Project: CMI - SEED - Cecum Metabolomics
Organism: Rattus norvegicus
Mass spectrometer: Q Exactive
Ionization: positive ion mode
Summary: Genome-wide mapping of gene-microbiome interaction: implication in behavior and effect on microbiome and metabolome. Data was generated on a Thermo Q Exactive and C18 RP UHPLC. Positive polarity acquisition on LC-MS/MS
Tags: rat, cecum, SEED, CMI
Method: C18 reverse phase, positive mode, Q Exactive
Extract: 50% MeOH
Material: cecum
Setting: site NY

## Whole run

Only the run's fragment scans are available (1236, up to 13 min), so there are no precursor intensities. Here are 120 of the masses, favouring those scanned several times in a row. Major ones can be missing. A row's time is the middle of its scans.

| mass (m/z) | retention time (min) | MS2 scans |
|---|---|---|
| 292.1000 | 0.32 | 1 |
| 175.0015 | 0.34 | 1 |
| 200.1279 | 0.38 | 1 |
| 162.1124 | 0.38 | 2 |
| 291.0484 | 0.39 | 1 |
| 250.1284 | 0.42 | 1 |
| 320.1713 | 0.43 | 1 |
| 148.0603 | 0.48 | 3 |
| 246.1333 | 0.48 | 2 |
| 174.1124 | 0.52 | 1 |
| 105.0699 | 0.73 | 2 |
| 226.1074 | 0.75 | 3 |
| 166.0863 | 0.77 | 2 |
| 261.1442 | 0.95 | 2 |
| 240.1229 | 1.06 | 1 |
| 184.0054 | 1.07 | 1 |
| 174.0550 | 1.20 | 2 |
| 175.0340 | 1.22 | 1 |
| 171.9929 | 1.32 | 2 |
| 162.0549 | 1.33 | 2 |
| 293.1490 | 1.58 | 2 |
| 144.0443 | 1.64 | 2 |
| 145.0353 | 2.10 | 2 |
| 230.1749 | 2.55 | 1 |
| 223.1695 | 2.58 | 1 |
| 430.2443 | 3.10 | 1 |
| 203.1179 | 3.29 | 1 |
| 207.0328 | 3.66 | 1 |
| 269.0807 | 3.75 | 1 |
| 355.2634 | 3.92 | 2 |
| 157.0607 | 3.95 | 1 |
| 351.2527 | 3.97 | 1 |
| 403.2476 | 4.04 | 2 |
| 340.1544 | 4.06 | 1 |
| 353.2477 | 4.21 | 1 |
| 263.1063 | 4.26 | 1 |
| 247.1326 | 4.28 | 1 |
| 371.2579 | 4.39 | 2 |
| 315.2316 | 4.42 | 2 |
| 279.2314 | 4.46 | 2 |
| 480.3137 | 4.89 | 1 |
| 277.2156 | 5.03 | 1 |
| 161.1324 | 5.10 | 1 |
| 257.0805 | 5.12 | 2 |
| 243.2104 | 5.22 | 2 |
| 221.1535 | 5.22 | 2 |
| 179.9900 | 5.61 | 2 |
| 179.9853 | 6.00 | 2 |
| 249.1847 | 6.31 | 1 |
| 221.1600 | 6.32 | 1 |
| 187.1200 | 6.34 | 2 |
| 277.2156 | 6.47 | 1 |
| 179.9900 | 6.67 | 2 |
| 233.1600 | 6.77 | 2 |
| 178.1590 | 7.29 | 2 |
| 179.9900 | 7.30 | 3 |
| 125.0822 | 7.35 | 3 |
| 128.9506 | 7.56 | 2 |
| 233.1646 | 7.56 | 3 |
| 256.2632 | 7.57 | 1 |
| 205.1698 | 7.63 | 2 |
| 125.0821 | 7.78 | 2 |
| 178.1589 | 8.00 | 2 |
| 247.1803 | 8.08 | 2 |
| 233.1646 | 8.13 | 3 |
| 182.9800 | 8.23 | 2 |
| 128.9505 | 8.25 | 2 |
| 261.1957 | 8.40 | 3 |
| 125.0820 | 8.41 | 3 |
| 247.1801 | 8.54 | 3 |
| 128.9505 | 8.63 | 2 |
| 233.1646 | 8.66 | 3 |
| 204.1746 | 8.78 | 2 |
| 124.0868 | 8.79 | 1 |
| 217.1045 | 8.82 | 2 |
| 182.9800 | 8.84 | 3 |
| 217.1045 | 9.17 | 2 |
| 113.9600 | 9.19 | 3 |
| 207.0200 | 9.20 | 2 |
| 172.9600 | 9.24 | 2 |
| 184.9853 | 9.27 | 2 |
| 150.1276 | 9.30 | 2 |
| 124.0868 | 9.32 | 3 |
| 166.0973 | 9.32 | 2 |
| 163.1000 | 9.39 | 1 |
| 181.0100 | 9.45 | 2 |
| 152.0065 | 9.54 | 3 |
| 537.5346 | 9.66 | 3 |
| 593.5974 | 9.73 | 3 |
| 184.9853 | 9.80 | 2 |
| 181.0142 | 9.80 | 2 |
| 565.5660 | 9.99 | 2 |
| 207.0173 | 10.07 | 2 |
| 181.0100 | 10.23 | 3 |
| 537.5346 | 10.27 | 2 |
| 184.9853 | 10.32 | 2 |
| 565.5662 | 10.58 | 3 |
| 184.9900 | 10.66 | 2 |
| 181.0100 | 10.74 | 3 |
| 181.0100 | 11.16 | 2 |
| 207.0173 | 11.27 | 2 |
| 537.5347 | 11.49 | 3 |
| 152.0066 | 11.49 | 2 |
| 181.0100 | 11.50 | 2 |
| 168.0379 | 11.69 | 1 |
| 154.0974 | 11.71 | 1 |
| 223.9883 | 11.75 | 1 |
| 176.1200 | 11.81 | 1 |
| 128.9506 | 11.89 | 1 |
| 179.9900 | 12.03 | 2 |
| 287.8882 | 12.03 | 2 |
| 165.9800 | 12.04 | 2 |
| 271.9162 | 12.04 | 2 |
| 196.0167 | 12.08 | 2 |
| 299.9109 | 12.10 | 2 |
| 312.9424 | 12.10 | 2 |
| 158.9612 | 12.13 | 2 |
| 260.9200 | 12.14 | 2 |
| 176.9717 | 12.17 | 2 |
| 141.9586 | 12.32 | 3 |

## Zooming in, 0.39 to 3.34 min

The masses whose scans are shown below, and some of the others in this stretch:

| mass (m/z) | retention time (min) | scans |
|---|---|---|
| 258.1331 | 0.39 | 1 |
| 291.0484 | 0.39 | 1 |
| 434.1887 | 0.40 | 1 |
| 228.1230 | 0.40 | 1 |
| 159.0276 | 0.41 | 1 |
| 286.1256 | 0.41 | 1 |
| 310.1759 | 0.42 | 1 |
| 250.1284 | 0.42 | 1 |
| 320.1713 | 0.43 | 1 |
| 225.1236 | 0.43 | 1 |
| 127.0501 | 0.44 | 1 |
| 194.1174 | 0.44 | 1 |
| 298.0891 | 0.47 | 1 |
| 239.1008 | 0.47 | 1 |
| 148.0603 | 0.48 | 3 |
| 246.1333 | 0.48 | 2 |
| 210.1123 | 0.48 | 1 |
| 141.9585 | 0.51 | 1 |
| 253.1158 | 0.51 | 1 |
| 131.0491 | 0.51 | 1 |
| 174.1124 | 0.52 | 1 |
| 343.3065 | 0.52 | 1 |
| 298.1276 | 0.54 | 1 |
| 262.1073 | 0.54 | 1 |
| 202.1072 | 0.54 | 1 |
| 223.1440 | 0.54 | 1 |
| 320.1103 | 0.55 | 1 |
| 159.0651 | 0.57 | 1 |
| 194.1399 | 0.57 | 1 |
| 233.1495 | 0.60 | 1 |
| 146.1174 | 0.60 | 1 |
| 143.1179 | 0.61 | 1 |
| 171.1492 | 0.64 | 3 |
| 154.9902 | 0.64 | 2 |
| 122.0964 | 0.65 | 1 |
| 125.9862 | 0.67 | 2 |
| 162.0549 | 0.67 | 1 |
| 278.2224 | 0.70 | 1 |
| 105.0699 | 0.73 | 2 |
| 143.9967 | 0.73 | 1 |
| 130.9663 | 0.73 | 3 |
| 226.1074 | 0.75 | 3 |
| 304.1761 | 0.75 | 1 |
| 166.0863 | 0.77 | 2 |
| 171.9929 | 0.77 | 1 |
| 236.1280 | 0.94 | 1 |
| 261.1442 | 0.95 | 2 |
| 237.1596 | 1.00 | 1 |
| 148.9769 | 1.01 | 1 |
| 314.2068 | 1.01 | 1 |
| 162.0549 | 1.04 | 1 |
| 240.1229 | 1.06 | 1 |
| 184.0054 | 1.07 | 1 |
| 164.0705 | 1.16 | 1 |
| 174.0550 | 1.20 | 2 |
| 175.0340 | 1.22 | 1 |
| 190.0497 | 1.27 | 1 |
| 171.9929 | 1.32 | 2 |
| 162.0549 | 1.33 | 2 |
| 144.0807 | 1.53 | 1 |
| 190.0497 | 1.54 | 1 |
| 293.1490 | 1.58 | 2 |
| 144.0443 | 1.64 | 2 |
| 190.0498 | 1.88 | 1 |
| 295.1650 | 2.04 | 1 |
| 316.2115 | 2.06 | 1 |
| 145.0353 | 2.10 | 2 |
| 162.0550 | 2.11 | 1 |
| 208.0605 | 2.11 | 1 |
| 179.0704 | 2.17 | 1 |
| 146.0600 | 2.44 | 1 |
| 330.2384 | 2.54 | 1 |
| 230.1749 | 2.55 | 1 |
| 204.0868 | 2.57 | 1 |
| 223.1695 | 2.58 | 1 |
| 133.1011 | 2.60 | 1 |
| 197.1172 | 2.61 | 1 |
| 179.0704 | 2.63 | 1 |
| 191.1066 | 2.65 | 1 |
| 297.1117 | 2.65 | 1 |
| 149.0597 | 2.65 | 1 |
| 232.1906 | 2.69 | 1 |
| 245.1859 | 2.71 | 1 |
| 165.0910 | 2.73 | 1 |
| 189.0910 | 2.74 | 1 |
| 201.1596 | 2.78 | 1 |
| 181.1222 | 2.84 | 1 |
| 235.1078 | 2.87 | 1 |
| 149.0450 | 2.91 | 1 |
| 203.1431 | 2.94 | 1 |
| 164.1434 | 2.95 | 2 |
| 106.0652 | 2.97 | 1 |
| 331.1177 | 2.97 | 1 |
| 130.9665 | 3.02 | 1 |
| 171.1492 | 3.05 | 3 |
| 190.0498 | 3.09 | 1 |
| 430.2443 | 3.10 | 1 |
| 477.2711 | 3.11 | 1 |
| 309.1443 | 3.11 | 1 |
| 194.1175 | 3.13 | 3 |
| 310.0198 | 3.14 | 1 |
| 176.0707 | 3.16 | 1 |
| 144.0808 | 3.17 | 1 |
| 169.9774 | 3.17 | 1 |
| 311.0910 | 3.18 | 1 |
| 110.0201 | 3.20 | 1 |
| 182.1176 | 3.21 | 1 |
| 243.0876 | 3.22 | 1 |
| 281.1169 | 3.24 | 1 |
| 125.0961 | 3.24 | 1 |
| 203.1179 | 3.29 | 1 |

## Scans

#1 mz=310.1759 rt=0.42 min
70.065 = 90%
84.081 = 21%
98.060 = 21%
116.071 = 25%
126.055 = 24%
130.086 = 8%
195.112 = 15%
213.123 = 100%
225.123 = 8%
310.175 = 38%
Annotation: Fragments: 213.123 C10H17N2O3+, 126.055 C6H8NO2+, 116.071 C5H10NO2+, 70.065 C4H8N+. [M+H]+ of C15H23N3O4; probably Pro-Pro-Pro, O=C(O)C1CCCN1C(=O)C1CCCN1C(=O)C1CCCN1 or a near isomer. Estimated probability 0.77.

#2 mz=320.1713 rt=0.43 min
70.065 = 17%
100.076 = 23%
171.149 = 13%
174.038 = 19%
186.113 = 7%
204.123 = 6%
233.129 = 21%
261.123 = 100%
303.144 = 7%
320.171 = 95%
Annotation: Fragment formulas: 261.123 C14H17N2O3+, 233.129 C13H17N2O2+, 100.076 C5H10NO+, 70.065 C4H8N+. [M+H]+ of C15H21N5O3; a weak lead is N=C(N)NCCCC1NC(=O)C(Cc2ccc(O)cc2)NC1=O or something close to it. Estimated probability 0.59.

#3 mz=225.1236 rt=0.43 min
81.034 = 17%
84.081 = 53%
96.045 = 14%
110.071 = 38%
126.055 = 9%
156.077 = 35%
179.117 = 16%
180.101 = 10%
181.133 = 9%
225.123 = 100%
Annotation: Best ion formula, uncertain: C11H17N2O3+. A better scan would help confirm this. Estimated probability 0.83.
Chance of each structure for C11H16N2O3 [M+H]+:
NC(CCCCN=Cc1ccco1)C(=O)O (in silico) (0.12)
6-amino-2-(2-methylidene-5-oxopyrrol-1-yl)hexanoic acid, C=C1C=CC(=O)N1C(CCCCN)C(=O)O (0.03)
not listed (0.85)

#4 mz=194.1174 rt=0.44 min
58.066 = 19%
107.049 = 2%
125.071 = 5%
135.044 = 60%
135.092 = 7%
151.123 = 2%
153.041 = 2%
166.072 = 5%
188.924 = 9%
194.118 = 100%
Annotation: C11H16NO2+; most likely C11H15NO2 as [M+H]+. No structure assigned. A better scan would help confirm this. Estimated probability 0.85.

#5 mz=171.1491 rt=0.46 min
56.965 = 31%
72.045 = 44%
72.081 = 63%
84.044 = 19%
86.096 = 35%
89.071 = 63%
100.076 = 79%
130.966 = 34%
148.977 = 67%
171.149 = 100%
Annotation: Peaks explained: 100.076 C5H10NO+, 89.071 C3H9N2O+, 86.096 C5H12N+, 84.044 C4H6NO+, 72.081 C4H10N+, 72.045 C3H6NO+. C9H19N2O+; most likely C9H18N2O as [M+H]+. No structure assigned. Estimated probability 0.85.

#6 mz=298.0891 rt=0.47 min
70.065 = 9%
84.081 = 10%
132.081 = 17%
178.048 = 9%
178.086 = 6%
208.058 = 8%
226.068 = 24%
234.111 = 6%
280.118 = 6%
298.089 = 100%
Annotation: C11H17NNaO7+; most likely C11H17NO7 as [M+Na]+. No structure assigned. A better scan would help confirm this. Estimated probability 0.92.
Chance of each structure for C11H17NO7 [M+Na]+:
CC(O)=NC1C2OCC(O2)C(O)C1OC(C)C(=O)O (0.43)
CC(=O)NC1C2COC(O2)C(O)C1OC(C)C(=O)O (0.04)
not listed (0.53)

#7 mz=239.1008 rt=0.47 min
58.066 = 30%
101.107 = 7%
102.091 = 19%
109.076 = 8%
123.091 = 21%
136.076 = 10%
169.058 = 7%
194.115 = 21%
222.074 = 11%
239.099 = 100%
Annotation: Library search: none. No confident formula. Precursor loses NH3 to 222.074. Low-mass fragments fit 136.076 C8H10NO+, 123.091 C7H11N2+, 109.076 C6H9N2+, 102.091 C5H12NO+, 58.066 C3H8N+.

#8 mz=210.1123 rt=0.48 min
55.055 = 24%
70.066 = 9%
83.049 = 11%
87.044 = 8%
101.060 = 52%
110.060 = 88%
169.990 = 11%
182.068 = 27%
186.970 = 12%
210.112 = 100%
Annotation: Best ion formula, uncertain: C11H16NO3+. Estimated probability 0.54.

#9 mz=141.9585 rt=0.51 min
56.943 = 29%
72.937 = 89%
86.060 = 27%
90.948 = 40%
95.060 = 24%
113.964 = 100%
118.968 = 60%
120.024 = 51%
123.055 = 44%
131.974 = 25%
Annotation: Reads as inorganic or metal-containing ion. Estimated probability 0.80.

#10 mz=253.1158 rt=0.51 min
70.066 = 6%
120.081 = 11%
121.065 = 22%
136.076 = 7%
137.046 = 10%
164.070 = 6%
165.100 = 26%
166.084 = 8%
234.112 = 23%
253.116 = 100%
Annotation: Assigned ions: 166.084 C7H13NNaO2+, 165.100 C7H14N2NaO+, 121.065 C8H9O+, 120.081 C8H10N+. Best ion formula, uncertain: C10H18N2NaO4+. Estimated probability 0.55.

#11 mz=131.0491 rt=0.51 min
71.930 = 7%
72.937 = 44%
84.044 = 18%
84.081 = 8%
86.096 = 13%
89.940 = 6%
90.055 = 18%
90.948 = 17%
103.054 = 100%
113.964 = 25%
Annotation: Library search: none. No confident formula. Precursor loses CO to 103.054. Low-mass fragments fit 103.054 C8H7+, 84.081 C5H10N+.

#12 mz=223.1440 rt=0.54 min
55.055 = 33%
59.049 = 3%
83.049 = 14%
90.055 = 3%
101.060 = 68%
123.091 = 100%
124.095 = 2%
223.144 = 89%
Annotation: Assigned ions: 123.091 C7H11N2+, 101.060 C5H9O2+, 55.055 C4H7+. Best ion formula, uncertain: C12H19N2O2+. Estimated probability 0.84.

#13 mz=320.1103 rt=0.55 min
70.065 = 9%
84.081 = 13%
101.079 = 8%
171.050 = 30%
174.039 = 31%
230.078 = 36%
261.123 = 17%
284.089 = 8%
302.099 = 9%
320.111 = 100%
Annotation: Fragment formulas: 302.099 C14H17NNaO5+, 230.078 C11H13NNaO3+, 84.081 C5H10N+, 70.065 C4H8N+. Best ion formula, uncertain: C14H19NNaO6+. Estimated probability 0.62.
Chance of each structure for C14H19NO6 [M+Na]+:
O=C(O)C(Cc1ccccc1)NC1OC(CO)C(O)C1O (0.34)
not listed (0.66)

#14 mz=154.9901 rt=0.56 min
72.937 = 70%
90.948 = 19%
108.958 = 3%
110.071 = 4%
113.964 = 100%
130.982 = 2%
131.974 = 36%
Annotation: Reads as inorganic or metal-containing ion. Estimated probability 0.80.

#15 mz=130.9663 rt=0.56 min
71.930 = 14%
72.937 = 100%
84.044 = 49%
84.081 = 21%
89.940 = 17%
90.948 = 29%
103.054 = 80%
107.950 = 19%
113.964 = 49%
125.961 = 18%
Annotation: Reads as iron adduct ion (FeC2H5NO2+). Estimated probability 0.97.

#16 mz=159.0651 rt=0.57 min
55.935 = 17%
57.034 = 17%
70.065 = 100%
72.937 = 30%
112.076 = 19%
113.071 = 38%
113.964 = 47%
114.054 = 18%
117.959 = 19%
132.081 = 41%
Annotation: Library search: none. No confident formula. Low-mass fragments fit 114.054 C5H8NO2+, 113.071 C5H9N2O+, 57.034 C3H5O+.

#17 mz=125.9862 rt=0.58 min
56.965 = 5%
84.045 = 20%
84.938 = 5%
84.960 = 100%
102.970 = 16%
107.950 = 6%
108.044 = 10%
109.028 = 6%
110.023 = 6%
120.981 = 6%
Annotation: Reads as calcium adduct ion (CaC3H4NO2+). Estimated probability 0.65.

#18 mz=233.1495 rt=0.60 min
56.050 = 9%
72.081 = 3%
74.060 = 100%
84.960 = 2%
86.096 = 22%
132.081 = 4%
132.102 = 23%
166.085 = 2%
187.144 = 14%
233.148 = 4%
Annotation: Assigned ions: 132.102 C6H14NO2+, 86.096 C5H12N+, 74.060 C3H8NO+. C10H21N2O4+; most likely C10H20N2O4 as [M+H]+. No structure assigned. Estimated probability 0.98.

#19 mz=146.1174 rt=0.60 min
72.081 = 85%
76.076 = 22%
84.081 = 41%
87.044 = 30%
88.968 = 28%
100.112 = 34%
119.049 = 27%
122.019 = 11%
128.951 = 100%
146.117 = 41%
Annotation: Ion formula C7H16NO2+; adduct and structure open. Estimated probability 0.97.

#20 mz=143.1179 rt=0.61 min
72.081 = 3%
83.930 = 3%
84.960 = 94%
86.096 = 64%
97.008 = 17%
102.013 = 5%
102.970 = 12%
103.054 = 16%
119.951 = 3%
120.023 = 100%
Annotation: C7H15N2O+; most likely C7H14N2O as [M+H]+. No structure assigned. Some main peaks are unassigned, so the spectrum may be mixed.

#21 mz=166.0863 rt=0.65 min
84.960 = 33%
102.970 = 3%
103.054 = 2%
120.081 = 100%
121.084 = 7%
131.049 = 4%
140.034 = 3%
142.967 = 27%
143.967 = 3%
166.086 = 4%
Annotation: Likely Phenylalanine, NC(Cc1ccccc1)C(=O)O (C9H11NO2, [M+H]+). A better scan would help confirm this. Estimated probability 0.81.
Chance of each structure for C9H11NO2 [M+H]+:
Phenylalanine, NC(Cc1ccccc1)C(=O)O (0.81)
not listed (0.19)

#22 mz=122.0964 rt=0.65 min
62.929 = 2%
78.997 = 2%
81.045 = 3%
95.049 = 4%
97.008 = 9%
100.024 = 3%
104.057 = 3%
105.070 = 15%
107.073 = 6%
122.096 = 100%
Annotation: Ion formula C8H12N+; adduct and structure open.

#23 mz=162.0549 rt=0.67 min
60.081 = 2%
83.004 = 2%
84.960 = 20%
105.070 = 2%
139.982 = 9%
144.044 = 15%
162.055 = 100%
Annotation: Ion formula C9H8NO2+; adduct and structure open.

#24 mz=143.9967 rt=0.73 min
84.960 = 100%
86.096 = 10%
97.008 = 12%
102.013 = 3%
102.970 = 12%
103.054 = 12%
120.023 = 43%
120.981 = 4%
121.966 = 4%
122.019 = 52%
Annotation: Reads as inorganic or metal-containing ion. A better scan would help confirm this. Estimated probability 0.78.

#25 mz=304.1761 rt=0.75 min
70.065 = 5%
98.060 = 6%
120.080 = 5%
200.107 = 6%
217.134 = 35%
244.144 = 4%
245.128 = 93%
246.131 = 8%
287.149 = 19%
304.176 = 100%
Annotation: [M+H]+ of C15H21N5O2; probably N=C(N)NCCCC1NC(=O)C(Cc2ccccc2)NC1=O or a near isomer. Estimated probability 0.74.

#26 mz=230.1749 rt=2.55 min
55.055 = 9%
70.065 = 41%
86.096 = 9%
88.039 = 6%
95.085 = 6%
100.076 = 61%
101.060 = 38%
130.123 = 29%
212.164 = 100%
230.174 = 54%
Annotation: Peaks explained: 212.164 C12H22NO2+, 100.076 C5H10NO+, 70.065 C4H8N+. Ion formula C12H24NO3+; adduct and structure open. Estimated probability 1.00.

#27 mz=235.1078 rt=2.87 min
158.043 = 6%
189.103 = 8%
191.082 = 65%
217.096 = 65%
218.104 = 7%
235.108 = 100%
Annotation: Peaks explained: 217.096 C12H13N2O2+, 191.082 C10H11N2O2+. C12H15N2O3+; most likely C12H14N2O3 as [M+H]+. No structure assigned. Estimated probability 0.98.
Chance of each structure for C12H14N2O3 [M+H]+:
4-(2-hydroxyethyl)-6,7-dimethyl-1H-quinoxaline-2,3-dione, Cc1cc2[nH]c(=O)c(=O)n(CCO)c2cc1C (0.23)
not listed (0.77)

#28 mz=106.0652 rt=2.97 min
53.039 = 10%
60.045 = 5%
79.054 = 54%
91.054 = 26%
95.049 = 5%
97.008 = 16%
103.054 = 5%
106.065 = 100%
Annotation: Ion formula C7H8N+; adduct and structure open. May be an in-source fragment. Estimated probability 0.97.

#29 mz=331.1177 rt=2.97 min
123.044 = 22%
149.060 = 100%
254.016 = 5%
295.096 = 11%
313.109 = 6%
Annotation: Fragments: 295.096 C18H15O4+, 149.060 C9H9O2+, 123.044 C7H7O2+. C18H19O6+; most likely C18H18O6 as [M+H]+. No structure assigned. Estimated probability 0.97.
Chance of each structure for C18H18O6 [M+H]+:
3,4-bis[(3,4-dihydroxyphenyl)methyl]oxolan-2-one, O=C1OCC(Cc2ccc(O)c(O)c2)C1Cc1ccc(O)c(O)c1 (0.13)
O=C1OCC(Cc2cc(O)cc(O)c2)C1Cc1cc(O)cc(O)c1 (in silico) (0.06)
not listed (0.81)

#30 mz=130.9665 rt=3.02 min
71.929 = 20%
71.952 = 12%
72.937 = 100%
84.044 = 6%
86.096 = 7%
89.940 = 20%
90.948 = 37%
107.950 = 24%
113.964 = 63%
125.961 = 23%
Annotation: Reads as inorganic or metal-containing ion. Estimated probability 0.80.

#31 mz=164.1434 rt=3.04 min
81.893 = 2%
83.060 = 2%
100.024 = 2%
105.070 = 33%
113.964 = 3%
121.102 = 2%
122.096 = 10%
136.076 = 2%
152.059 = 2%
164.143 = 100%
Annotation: C11H18N+; most likely C11H17N as [M+H]+. No structure assigned. A better scan would help confirm this. Estimated probability 0.85.

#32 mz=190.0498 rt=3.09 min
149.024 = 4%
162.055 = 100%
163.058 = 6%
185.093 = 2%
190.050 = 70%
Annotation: Assigned ions: 162.055 C9H8NO2+, 149.024 C8H5O3+. C10H8NO3+; most likely C10H7NO3 as [M+H]+. No structure assigned. Estimated probability 0.88.
Chance of each structure for C10H7NO3 [M+H]+:
Kynurenic acid, O=C(O)c1cc(=O)c2ccccc2[nH]1 (0.35)
not listed (0.65)

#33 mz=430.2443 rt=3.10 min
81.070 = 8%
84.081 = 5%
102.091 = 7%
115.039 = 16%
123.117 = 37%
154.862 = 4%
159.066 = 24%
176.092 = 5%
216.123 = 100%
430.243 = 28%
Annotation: Fragment formulas: 216.123 C10H18NO4+, 159.066 C7H11O4+, 123.117 C9H15+, 115.039 C5H7O3+, 102.091 C5H12NO+, 81.070 C6H9+. Likely COC(=O)CCC(=O)OCCN1C(C)(C)CC(OC(=O)CCC(=O)OC)CC1(C)C (C21H35NO8, [M+H]+). Estimated probability 0.77. Class: Carboxylic acids and derivatives.
Chance of each structure for C21H35NO8 [M+H]+:
COC(=O)CCC(=O)OCCN1C(C)(C)CC(OC(=O)CCC(=O)OC)CC1(C)C (0.77)
not listed (0.23)

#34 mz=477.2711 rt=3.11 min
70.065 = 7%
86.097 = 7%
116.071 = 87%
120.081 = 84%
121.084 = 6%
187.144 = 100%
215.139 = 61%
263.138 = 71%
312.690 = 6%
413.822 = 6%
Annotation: Assigned ions: 187.144 C9H19N2O2+, 120.081 C8H10N+, 116.071 C5H10NO2+. C24H37N4O6+; most likely C24H36N4O6 as [M+H]+. No structure assigned. Estimated probability 0.98. Class: Polypeptides.
Chance of each structure for C24H36N4O6 [M+H]+:
CCC(C)C(NC(=O)C(N)C(C)O)C(=O)NC(Cc1ccccc1)C(=O)N1CCCC1C(=O)O (in silico) (0.19)
CC(C)CC(NC(=O)C(N)C(C)O)C(=O)NC(Cc1ccccc1)C(=O)N1CCCC1C(=O)O (in silico) (0.03)
not listed (0.78)

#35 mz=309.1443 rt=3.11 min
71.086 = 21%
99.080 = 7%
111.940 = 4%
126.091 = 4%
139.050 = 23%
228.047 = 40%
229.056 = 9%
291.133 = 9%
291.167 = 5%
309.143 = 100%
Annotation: C15H21N2O5+; most likely C15H20N2O5 as [M+H]+. No structure assigned. A better scan would help confirm this. Estimated probability 0.89.

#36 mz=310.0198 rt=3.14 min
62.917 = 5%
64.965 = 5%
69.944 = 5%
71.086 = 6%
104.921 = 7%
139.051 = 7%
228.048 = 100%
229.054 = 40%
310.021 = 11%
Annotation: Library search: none. No confident formula. Low-mass fragments fit 71.086 C5H11+.

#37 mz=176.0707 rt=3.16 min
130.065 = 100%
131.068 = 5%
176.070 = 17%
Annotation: Tentatively Indole-3-acetic acid, O=C(O)Cc1c[nH]c2ccccc12 (C10H9NO2, [M+H]+). Estimated probability 0.52.
Chance of each structure for C10H9NO2 [M+H]+:
Indole-3-acetic acid, O=C(O)Cc1c[nH]c2ccccc12 (0.52)
not listed (0.48)

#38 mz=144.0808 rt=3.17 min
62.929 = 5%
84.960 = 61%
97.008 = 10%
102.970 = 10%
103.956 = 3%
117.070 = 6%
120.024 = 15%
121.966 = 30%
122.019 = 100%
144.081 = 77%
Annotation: Ion formula C10H10N+; adduct and structure open. Another ion of the same compound would help confirm this. Some main peaks are unassigned, so the spectrum may be mixed.

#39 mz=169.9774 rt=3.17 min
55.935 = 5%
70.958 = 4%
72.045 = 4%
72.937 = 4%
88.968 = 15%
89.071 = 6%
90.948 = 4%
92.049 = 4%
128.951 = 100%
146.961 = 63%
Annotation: Reads as inorganic or metal-containing ion. Estimated probability 0.80.

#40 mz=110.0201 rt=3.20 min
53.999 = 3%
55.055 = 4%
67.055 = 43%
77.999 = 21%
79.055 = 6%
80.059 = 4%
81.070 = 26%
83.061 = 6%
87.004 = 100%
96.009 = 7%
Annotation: Reads as inorganic or metal-containing ion. A better scan would help confirm this. Estimated probability 0.90.

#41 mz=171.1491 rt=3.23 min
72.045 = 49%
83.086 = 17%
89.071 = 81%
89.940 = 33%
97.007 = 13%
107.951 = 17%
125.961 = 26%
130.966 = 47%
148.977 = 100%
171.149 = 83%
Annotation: Fragments: 89.071 C3H9N2O+, 83.086 C6H11+, 72.045 C3H6NO+. Best ion formula, uncertain: C9H19N2O+.

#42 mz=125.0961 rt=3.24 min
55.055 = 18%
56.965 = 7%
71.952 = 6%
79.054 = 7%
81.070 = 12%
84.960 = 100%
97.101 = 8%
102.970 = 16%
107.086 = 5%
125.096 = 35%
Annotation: Assigned product ions: 97.101 C7H13+, 81.070 C6H9+, 55.055 C4H7+. C8H13O+; most likely C8H12O as [M+H]+. No structure assigned. Some main peaks are unassigned, so the spectrum may be mixed.

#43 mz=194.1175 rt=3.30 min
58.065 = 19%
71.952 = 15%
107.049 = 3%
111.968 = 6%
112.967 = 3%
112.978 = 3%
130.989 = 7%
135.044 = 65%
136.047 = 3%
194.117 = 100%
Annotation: C11H16NO2+; most likely C11H16NO2 as [M]+. No structure assigned. Estimated probability 0.81.
Chance of each structure for C11H16NO2 [M]+:
(4-carboxyphenyl)methyl-trimethylazanium, C[N+](C)(C)Cc1ccc(C(=O)O)cc1 (0.48)
(3-carboxyphenyl)methyl-trimethylazanium, C[N+](C)(C)Cc1cccc(C(=O)O)c1 (0.03)
not listed (0.49)

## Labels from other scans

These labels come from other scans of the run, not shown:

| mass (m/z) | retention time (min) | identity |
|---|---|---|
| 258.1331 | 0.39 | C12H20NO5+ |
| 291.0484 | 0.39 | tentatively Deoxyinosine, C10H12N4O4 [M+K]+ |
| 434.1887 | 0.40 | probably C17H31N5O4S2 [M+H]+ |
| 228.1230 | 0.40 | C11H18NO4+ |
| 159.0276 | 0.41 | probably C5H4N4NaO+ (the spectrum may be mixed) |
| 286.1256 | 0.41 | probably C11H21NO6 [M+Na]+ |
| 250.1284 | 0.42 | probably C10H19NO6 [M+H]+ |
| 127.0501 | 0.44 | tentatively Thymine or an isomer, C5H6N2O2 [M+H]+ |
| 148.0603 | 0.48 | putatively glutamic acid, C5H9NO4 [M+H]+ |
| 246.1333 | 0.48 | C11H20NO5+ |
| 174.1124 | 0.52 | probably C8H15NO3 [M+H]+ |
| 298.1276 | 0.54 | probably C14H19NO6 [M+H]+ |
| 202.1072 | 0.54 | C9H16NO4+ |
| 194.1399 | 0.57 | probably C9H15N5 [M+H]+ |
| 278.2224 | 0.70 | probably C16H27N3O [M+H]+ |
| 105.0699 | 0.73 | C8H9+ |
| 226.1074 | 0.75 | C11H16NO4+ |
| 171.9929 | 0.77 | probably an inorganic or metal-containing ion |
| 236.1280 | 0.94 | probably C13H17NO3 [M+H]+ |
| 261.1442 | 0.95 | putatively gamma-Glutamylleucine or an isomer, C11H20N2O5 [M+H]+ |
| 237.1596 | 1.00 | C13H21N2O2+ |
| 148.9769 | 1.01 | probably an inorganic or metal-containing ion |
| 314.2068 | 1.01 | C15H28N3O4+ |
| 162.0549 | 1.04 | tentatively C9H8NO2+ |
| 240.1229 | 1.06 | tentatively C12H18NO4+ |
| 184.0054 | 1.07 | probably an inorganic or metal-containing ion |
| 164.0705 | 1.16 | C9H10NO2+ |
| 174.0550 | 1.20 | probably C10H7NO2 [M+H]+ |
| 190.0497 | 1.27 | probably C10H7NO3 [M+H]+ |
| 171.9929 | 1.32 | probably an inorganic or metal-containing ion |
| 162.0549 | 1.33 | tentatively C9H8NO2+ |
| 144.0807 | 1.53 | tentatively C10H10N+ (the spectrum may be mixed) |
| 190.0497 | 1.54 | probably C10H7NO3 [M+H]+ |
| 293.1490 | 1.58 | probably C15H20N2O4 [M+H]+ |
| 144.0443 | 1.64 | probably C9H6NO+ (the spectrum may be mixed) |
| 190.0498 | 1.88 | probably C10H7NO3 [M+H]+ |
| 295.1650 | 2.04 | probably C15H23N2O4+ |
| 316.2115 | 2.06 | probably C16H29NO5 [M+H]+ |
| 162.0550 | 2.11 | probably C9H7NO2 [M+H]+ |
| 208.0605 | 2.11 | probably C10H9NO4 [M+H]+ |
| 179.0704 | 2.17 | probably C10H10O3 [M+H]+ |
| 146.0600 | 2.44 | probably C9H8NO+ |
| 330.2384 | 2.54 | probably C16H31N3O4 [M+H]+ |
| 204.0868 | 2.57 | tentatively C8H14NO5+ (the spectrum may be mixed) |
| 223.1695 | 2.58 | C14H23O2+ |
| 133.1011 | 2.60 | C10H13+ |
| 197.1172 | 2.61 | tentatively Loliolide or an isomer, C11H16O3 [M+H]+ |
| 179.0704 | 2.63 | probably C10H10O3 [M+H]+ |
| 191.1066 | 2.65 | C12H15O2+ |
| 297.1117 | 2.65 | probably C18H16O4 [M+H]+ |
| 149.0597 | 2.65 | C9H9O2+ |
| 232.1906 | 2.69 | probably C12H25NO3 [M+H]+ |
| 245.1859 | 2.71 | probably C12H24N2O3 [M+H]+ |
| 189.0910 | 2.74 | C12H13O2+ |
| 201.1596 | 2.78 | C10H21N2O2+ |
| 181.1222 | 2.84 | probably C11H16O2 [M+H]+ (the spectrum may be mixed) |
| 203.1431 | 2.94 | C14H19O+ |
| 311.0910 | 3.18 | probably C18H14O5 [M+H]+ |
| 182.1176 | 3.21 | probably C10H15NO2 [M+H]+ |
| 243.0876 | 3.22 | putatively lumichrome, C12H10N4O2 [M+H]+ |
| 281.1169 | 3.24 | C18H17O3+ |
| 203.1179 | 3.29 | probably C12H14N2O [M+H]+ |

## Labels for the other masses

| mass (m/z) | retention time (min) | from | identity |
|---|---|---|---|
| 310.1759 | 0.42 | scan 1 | likely Pro-Pro-Pro or an isomer, C15H23N3O4 [M+H]+ |
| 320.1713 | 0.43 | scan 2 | tentatively N=C(N)NCCCC1NC(=O)C(Cc2ccc(O)cc2)NC1=O or an isomer, C15H21N5O3 [M+H]+ |
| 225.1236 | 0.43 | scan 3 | tentatively C11H17N2O3+ |
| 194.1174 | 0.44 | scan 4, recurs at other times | probably C11H15NO2 [M+H]+ (perhaps background, or a peak's tail) |
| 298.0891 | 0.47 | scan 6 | probably C11H17NO7 [M+Na]+ |
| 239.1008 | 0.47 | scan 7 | unknown |
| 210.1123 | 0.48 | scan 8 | tentatively C11H16NO3+ |
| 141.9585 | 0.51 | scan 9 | probably an inorganic or metal-containing ion |
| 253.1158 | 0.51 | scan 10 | tentatively C10H18N2NaO4+ |
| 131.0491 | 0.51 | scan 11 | unknown |
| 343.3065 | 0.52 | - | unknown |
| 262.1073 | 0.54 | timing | probably [M+H-2H2O]+ of the molecule that gives 298.1276 (C14H19NO6) |
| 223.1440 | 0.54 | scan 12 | tentatively C12H19N2O2+ |
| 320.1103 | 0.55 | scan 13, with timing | probably [M+Na]+ of the molecule that gives 298.1276 (C14H19NO6) |
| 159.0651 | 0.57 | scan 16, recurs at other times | unknown (perhaps background, or a peak's tail) |
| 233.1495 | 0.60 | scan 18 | probably C10H20N2O4 [M+H]+ |
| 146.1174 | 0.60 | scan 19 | C7H16NO2+ |
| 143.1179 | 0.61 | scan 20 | probably C7H14N2O [M+H]+ (the spectrum may be mixed) |
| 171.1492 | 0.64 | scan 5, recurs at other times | probably C9H18N2O [M+H]+ (perhaps background, or a peak's tail) |
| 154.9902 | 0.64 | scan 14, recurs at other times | probably an inorganic or metal-containing ion (perhaps background, or a peak's tail) |
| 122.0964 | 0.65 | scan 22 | probably C8H12N+ |
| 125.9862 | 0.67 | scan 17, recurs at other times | probably a calcium adduct ion (perhaps background, or a peak's tail) |
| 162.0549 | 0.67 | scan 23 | probably C9H8NO2+ |
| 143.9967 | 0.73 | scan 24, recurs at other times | probably an inorganic or metal-containing ion (perhaps background, or a peak's tail) |
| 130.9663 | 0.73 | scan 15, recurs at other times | probably an iron adduct ion (perhaps background, or a peak's tail) |
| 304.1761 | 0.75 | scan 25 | likely N=C(N)NCCCC1NC(=O)C(Cc2ccccc2)NC1=O or an isomer, C15H21N5O2 [M+H]+ |
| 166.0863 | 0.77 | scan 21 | likely Phenylalanine, C9H11NO2 [M+H]+ |
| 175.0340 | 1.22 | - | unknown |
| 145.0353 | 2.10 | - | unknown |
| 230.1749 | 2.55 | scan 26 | C12H24NO3+ |
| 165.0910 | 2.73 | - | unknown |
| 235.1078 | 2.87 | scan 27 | probably C12H14N2O3 [M+H]+ |
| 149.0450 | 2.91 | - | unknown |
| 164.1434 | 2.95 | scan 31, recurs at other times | probably C11H17N [M+H]+ (perhaps background, or a peak's tail) |
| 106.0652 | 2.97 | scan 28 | probably C7H8N+ |
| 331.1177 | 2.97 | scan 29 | probably C18H18O6 [M+H]+ |
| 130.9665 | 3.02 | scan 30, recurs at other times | probably an inorganic or metal-containing ion (perhaps background, or a peak's tail) |
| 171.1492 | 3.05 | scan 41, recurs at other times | tentatively C9H19N2O+ (perhaps background, or a peak's tail) |
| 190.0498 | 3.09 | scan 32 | probably C10H7NO3 [M+H]+ |
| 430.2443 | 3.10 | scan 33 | likely COC(=O)CCC(=O)OCCN1C(C)(C)CC(OC(=O)CCC(=O)OC)CC1(C)C, C21H35NO8 [M+H]+, usually a lab contaminant |
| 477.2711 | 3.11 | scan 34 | probably C24H36N4O6 [M+H]+ |
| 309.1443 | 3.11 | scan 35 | probably C15H20N2O5 [M+H]+ |
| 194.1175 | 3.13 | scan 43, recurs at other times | probably C11H16NO2 [M]+ (perhaps background, or a peak's tail) |
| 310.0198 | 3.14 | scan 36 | unknown |
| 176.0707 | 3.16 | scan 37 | tentatively Indole-3-acetic acid, C10H9NO2 [M+H]+ |
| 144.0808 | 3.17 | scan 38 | probably C10H10N+ (the spectrum may be mixed) |
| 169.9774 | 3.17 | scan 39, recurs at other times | probably an inorganic or metal-containing ion (perhaps background, or a peak's tail) |
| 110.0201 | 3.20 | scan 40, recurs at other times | probably an inorganic or metal-containing ion (perhaps background, or a peak's tail) |
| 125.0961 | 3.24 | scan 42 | probably C8H12O [M+H]+ (the spectrum may be mixed) |

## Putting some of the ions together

- At 0.54 min, 3 masses probably come from one molecule, C14H19NO6: 298.1276 [M+H]+, 320.1103 [M+Na]+ and 262.1073 [M+H-2H2O]+.